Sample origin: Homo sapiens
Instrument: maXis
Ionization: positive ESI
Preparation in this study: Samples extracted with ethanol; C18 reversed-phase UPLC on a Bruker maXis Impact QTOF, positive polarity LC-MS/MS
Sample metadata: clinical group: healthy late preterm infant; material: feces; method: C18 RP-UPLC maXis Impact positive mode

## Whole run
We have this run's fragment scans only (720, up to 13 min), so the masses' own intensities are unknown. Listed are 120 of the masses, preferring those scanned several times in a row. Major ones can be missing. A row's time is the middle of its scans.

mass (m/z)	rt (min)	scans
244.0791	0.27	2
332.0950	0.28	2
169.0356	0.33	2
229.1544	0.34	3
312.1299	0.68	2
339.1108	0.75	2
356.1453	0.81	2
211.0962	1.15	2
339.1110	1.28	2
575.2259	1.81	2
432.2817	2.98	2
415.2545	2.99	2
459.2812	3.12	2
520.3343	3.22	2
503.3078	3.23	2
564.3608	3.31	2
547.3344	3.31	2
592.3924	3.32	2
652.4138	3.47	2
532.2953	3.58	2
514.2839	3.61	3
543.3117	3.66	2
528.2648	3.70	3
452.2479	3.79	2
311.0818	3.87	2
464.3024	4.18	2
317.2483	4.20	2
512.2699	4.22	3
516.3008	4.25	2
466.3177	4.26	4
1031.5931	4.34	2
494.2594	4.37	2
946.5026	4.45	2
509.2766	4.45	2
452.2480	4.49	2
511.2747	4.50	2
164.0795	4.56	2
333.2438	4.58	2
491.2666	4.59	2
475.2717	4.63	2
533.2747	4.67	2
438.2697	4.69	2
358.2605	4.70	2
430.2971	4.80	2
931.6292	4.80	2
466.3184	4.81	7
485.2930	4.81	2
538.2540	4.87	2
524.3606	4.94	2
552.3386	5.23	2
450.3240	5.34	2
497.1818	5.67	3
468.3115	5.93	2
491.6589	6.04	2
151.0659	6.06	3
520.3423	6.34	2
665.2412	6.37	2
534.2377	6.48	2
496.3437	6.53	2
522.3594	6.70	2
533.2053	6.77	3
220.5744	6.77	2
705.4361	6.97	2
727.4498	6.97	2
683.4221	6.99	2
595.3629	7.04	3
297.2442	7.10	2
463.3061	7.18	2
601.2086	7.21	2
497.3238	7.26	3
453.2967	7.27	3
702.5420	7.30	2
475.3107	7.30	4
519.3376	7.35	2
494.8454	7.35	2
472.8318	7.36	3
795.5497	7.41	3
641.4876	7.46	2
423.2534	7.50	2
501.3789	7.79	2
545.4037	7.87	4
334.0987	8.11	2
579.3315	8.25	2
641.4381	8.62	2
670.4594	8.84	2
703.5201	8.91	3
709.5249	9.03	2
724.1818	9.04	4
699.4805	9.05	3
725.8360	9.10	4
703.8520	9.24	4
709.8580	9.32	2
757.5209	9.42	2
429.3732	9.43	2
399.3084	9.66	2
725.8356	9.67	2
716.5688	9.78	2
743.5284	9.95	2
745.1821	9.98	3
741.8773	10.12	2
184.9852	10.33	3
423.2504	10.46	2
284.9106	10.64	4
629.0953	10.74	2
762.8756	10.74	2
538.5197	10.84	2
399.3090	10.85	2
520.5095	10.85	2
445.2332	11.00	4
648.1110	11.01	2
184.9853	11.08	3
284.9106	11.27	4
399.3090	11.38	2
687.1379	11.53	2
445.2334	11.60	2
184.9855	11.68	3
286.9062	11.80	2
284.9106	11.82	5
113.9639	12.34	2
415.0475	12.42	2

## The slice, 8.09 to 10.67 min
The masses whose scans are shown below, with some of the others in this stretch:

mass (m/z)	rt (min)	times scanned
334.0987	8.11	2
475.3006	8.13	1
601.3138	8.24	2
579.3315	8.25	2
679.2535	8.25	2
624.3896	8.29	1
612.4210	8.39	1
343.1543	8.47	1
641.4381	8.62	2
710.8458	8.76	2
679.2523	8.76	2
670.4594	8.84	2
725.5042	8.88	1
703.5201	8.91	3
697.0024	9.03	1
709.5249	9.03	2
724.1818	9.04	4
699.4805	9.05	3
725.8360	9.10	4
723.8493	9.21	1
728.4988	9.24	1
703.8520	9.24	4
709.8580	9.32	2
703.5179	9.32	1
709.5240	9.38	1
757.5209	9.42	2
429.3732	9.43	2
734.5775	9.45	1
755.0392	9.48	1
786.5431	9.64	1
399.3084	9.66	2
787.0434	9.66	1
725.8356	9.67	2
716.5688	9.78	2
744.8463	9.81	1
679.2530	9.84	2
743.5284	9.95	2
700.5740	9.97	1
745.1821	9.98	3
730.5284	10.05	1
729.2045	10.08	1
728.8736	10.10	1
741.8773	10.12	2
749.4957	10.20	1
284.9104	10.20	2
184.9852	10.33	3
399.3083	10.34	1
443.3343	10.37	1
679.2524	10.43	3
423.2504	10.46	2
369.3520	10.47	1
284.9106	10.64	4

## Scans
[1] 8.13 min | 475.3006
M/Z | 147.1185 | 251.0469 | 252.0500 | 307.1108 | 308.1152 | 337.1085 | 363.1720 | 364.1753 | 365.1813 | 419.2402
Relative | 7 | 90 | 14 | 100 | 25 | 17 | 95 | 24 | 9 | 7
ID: Ion C28H44O4P+, likely [M+H]+ of C28H43O4P; structure open. Class: Organic phosphoric acids and derivatives.
Fragment ions: 147.1185 C11H15+; 251.0469 C12H12O4P+; 307.1108 C16H20O4P+ (C12H24 lost); 363.1720 C20H28O4P+ (C8H16 lost)

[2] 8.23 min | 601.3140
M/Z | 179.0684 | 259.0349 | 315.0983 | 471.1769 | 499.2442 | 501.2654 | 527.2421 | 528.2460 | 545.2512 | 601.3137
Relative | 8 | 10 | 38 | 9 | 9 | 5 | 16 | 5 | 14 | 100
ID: Ion C28H51NaO10P+, likely [M+Na]+ of C28H51O10P; structure open.
Fragment ions: 179.0684 C8H12NaO3+; 259.0349 C8H13NaO6P+; 471.1769 C20H33NaO9P+ (C8H18O lost); 527.2421 C24H41NaO9P+ (C4H10O lost); 545.2512 C24H43NaO10P+ (C4H8 lost); 601.3137 C28H51NaO10P+ precursor

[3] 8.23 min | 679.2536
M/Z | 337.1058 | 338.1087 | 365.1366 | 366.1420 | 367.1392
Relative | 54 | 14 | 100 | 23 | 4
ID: Ranked ion formulas (unconfirmed): C40H39O10+ 0.20.

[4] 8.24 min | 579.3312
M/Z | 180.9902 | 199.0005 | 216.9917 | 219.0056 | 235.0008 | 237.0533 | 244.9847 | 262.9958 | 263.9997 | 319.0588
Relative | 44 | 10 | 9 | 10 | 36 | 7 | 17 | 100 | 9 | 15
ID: Appears at about the same time as scan 2, and together they fit one molecule, C28H51O10P, as [M+Na]+ there and [M+H]+ here. That would make the ion C28H52O10P+.
Fragment ions: 180.9902 C4H6O6P+; 199.0005 C4H8O7P+; 216.9917 C7H6O6P+; 219.0056 C7H8O6P+; 235.0008 C7H8O7P+; 237.0533 C8H14O6P+; 244.9847 C8H6O7P+; 262.9958 C8H8O8P+

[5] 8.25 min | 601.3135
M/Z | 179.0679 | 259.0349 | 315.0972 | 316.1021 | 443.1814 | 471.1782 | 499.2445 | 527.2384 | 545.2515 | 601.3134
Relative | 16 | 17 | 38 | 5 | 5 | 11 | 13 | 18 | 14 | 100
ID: Ion C28H51NaO10P+, likely [M+Na]+ of C28H51O10P; structure open.
Fragment ions: 179.0679 C8H12NaO3+; 259.0349 C8H13NaO6P+; 443.1814 C19H33NaO8P+ (C9H18O2 lost); 471.1782 C20H33NaO9P+ (C8H18O lost); 527.2384 C24H41NaO9P+ (C4H10O lost); 545.2515 C24H43NaO10P+ (C4H8 lost); 601.3134 C28H51NaO10P+ precursor

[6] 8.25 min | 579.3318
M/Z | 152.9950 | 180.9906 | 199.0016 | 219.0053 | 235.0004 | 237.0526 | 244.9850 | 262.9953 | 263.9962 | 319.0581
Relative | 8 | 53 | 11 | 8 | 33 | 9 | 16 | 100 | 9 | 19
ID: Appears at about the same time as scan 2, and together they fit one molecule, C28H51O10P, as [M+Na]+ there and [M+H]+ here. That would make the ion C28H52O10P+.
Fragment ions: 152.9950 C3H6O5P+; 180.9906 C4H6O6P+; 219.0053 C7H8O6P+; 235.0004 C7H8O7P+; 237.0526 C8H14O6P+; 244.9850 C8H6O7P+; 262.9953 C8H8O8P+

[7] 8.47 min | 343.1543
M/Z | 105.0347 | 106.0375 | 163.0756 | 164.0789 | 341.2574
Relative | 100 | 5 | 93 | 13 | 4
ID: Tentatively Di(propylene glycol) dibenzoate, CC(COCC(C)OC(=O)c1ccccc1)OC(=O)c1ccccc1 (C20H22O5, [M+H]+). Class: Benzene and substituted derivatives.
Fragment ions: 105.0347 C7H5O+; 163.0756 C10H11O2+ (C10H12O3 lost)
Possible structures for C20H22O5 [M+H]+ (probability): 61% Di(propylene glycol) dibenzoate, CC(COCC(C)OC(=O)c1ccccc1)OC(=O)c1ccccc1; 11% 2-(2-benzoyloxypropoxy)propyl benzoate, CC(COC(=O)c1ccccc1)OCC(C)OC(=O)c1ccccc1; 10% 3-(3-benzoyloxypropoxy)propyl benzoate, O=C(OCCCOCCCOC(=O)c1ccccc1)c1ccccc1; 9% 2-(1-benzoyloxypropan-2-yloxy)propyl benzoate, CC(COC(=O)c1ccccc1)OC(C)COC(=O)c1ccccc1; 9% other

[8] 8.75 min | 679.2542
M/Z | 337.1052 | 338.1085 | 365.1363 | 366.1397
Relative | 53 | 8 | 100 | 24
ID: Ranked ion formulas (unconfirmed): C40H39O10+ 0.18.

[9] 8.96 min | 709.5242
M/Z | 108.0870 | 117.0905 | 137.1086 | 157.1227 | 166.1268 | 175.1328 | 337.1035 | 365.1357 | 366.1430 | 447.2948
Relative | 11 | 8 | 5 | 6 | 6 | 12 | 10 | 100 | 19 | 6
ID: By mass alone: 137.1086 C8H13N2+.

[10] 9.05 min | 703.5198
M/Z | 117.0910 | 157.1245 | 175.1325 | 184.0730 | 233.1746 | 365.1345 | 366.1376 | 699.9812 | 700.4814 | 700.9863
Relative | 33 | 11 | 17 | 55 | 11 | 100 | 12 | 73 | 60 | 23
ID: Unassigned.

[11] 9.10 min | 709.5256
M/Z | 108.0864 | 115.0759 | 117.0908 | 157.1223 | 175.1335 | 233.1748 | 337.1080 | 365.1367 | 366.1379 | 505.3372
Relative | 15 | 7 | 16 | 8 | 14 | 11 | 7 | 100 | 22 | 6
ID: Not annotated.

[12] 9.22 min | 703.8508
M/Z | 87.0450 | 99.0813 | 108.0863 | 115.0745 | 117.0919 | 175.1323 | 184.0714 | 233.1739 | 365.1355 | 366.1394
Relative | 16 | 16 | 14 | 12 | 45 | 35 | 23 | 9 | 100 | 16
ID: By mass alone: 87.0450 C4H7O2+.

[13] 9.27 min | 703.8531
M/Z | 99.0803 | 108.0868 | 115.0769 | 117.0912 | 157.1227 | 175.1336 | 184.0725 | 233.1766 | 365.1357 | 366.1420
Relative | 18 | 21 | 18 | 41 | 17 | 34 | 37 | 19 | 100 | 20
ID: By mass alone: 115.0769 C6H11O2+.

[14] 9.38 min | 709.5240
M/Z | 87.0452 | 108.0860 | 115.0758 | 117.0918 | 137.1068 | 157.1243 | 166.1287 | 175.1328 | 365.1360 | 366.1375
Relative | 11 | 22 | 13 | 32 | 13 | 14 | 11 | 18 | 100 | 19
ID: By mass alone: 87.0452 C4H7O2+.

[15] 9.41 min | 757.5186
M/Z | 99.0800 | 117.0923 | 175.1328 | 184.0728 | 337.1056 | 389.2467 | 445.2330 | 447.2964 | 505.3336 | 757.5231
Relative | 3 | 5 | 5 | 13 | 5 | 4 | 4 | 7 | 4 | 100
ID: By mass alone: 117.0923 C6H13O2+.

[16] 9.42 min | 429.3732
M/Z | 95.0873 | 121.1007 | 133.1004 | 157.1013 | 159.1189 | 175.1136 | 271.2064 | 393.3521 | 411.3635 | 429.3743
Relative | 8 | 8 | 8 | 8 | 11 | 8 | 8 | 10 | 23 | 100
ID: Ion C29H49O2+, likely [M+H]+ of C29H48O2; structure open. Class: Steroids and steroid derivatives.
Fragment ions: 121.1007 C9H13+; 133.1004 C10H13+; 157.1013 C12H13+; 175.1136 C12H15O+; 271.2064 C19H27O+ (C10H22O lost); 393.3521 C29H45+ (2 H2O lost); 411.3635 C29H47O+ (H2O lost); 429.3743 C29H49O2+ precursor
Possible structures for C29H48O2 [M+H]+ (probability): 23% CCC(CCC(C)C1CCC2C3C(=O)C=C4CC(O)CCC4(C)C3CCC12C)C(C)C; 10% 6alpha-hydroxystigmast-4-en-3-one, CCC(CCC(C)C1CCC2C3CC(O)C4=CC(=O)CCC4(C)C3CCC12C)C(C)C; 5% CCC(CCC(C)C1CCC2C3C(C=O)=C4CC(O)CCC4(C)C3CCC12C)C(C)C; 62% other

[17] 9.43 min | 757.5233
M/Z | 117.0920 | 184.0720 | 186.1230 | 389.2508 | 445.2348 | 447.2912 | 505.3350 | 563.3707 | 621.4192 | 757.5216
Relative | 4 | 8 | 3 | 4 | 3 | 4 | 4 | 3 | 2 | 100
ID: Tentative composition C42H75N2NaO6P+. Another ion of the same compound would help confirm this.
Fragment ions: 117.0920 C6H13O2+; 389.2508 C27H33O2+; 757.5216 C42H75N2NaO6P+ precursor

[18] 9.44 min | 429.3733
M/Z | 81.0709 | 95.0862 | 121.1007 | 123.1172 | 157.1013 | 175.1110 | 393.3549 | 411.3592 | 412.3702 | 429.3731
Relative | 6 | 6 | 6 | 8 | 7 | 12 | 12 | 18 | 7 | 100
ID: Ion C29H49O2+, likely [M+H]+ of C29H48O2; structure open. Class: Steroids and steroid derivatives.
Fragment ions: 81.0709 C6H9+; 95.0862 C7H11+; 121.1007 C9H13+; 123.1172 C9H15+; 157.1013 C12H13+; 175.1110 C12H15O+; 393.3549 C29H45+ (2 H2O lost); 429.3731 C29H49O2+ precursor
Possible structures for C29H48O2 [M+H]+ (probability): 30% CCC(CCC(C)C1CCC2C3C(=O)C=C4CC(O)CCC4(C)C3CCC12C)C(C)C; 24% CCC(CCC(C)C1CCC2C3CC(O)=C4CC(=O)CCC4(C)C3CCC12C)C(C)C; 7% 1alpha-Hydroxyvitamin D5, C=C1C(=CC=C2CCCC3(C)C2CCC3C(C)CCC(CC)C(C)C)CC(O)CC1O; 39% other

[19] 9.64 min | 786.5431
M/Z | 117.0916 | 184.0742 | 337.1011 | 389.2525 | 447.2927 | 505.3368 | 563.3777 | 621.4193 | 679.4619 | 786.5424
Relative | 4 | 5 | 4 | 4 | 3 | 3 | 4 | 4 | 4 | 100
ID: Tentative composition C44H78NNaO7P+. Another ion of the same compound would help confirm this.
Fragment ions: 117.0916 C6H13O2+; 786.5424 C44H78NNaO7P+ precursor

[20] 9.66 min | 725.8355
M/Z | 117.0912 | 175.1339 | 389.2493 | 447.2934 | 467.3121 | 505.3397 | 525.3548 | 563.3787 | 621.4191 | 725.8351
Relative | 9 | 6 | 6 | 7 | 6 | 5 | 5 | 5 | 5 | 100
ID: Unassigned.

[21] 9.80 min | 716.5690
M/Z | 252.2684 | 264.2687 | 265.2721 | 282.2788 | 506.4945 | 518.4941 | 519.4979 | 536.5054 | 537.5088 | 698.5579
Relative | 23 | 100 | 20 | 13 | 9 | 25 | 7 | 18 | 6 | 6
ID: A weak lead: HexCer 34:1;O3, C40H77NO9, [M+H]+.
Fragment ions: 252.2684 C17H34N+; 264.2687 C18H34N+; 282.2788 C18H36NO+; 506.4945 C33H64NO2+; 518.4941 C34H64NO2+ (C6H14O7 lost); 536.5054 C34H66NO3+ (C6H12O6 lost); 698.5579 C40H76NO8+ (H2O lost)

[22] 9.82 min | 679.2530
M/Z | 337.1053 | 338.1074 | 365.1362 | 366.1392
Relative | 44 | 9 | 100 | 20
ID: Ranked ion formulas (unconfirmed): C33H44O13P+ 0.17.

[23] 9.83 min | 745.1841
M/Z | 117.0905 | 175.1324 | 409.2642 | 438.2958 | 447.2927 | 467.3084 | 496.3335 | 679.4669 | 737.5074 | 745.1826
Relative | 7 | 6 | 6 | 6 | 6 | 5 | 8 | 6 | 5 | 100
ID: Unassigned.

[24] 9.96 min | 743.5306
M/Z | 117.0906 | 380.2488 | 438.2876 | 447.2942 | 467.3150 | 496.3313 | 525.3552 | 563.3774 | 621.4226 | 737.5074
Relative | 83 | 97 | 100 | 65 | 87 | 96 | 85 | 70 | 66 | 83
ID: No annotation.

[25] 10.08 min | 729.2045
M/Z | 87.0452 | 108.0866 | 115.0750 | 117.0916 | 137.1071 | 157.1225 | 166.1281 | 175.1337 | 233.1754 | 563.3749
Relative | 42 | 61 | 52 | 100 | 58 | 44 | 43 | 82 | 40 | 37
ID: By mass alone: 87.0452 C4H7O2+.

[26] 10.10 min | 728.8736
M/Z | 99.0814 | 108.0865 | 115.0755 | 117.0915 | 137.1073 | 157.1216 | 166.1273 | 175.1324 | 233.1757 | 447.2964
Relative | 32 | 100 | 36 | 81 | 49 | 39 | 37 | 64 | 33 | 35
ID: Unknown.

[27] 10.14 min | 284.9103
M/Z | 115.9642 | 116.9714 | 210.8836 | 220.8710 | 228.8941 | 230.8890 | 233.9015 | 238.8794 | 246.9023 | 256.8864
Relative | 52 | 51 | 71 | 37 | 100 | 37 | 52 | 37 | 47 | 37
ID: Reads as inorganic or metal-containing ion.

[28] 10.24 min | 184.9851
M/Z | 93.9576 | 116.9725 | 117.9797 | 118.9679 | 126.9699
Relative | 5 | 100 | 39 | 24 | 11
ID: Reads as inorganic or metal-containing ion.

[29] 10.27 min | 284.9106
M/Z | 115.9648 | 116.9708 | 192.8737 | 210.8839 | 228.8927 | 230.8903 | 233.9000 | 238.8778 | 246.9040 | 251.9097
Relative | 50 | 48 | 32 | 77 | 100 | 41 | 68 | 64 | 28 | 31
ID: Reads as inorganic or metal-containing ion.

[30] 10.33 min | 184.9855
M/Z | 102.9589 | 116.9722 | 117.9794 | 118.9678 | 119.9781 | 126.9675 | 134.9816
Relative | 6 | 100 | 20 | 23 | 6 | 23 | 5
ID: Reads as inorganic or metal-containing ion.

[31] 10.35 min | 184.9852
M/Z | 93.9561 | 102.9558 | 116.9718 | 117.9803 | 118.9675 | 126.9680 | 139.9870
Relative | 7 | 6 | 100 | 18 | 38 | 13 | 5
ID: Reads as inorganic or metal-containing ion.

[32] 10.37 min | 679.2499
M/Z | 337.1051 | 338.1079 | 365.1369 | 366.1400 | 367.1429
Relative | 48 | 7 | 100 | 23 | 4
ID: Ranked ion formulas (unconfirmed): C29H43O18+ 0.13.

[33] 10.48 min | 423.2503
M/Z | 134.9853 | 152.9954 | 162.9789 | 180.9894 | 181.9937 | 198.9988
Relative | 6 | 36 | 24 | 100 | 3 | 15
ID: Tentatively dibutyl 2-dibutoxyphosphorylbutanedioate, CCCCOC(=O)CC(C(=O)OCCCC)P(=O)(OCCCC)OCCCC (C20H39O7P, [M+H]+). Class: Organic phosphonic acids and derivatives.
Fragment ions: 134.9853 C3H4O4P+; 152.9954 C3H6O5P+; 162.9789 C4H4O5P+; 180.9894 C4H6O6P+
Possible structures for C20H39O7P [M+H]+ (probability): 64% dibutyl 2-dibutoxyphosphorylbutanedioate, CCCCOC(=O)CC(C(=O)OCCCC)P(=O)(OCCCC)OCCCC; 36% other

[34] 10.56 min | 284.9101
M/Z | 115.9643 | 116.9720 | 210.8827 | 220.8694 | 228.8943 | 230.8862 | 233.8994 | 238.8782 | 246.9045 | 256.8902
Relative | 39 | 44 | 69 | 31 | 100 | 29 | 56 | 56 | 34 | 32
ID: Reads as inorganic or metal-containing ion.

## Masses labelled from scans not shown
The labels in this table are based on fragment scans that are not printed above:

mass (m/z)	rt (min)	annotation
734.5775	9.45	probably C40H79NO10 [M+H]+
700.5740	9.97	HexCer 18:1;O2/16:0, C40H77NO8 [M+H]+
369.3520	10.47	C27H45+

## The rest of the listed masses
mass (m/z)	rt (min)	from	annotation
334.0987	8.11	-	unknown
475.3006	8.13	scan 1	probably C28H43O4P [M+H]+
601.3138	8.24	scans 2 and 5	probably C28H51O10P [M+Na]+
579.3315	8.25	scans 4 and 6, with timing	probably [M+H]+ of the molecule that gives 601.3138 (C28H51O10P)
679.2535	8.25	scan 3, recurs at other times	unknown (perhaps background, or a peak's tail)
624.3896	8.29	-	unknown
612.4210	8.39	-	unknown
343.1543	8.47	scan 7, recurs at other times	tentatively Di(propylene glycol) dibenzoate, C20H22O5 [M+H]+, usually a lab contaminant (perhaps background, or a peak's tail)
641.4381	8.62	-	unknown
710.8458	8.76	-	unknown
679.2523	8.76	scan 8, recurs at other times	unknown (perhaps background, or a peak's tail)
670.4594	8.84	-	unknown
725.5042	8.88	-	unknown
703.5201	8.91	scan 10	unknown
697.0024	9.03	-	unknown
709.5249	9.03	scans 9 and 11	unknown
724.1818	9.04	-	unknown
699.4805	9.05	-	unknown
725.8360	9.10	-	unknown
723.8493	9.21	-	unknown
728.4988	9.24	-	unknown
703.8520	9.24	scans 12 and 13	unknown
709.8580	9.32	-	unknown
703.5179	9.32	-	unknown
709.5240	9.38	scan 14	unknown
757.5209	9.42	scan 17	tentatively C42H75N2NaO6P+
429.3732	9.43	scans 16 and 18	probably C29H48O2 [M+H]+
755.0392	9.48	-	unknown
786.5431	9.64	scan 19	tentatively C44H78NNaO7P+
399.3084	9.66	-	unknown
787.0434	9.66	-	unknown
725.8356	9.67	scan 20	unknown
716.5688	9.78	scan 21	tentatively HexCer 34:1;O3, C40H77NO9 [M+H]+
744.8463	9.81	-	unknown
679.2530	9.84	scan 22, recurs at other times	unknown (perhaps background, or a peak's tail)
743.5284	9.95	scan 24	unknown
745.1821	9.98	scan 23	unknown
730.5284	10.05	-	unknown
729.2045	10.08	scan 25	unknown
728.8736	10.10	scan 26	unknown
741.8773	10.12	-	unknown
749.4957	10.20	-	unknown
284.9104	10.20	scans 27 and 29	probably an inorganic or metal-containing ion
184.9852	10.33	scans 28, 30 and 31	probably an inorganic or metal-containing ion
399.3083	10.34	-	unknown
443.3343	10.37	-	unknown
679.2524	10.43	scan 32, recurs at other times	unknown (perhaps background, or a peak's tail)
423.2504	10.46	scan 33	tentatively dibutyl 2-dibutoxyphosphorylbutanedioate, C20H39O7P [M+H]+, usually a lab contaminant
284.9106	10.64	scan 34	probably an inorganic or metal-containing ion

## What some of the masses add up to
- At 8.24 min, 2 masses probably come from one molecule, C28H51O10P: 601.3138 [M+Na]+ and 579.3315 [M+H]+.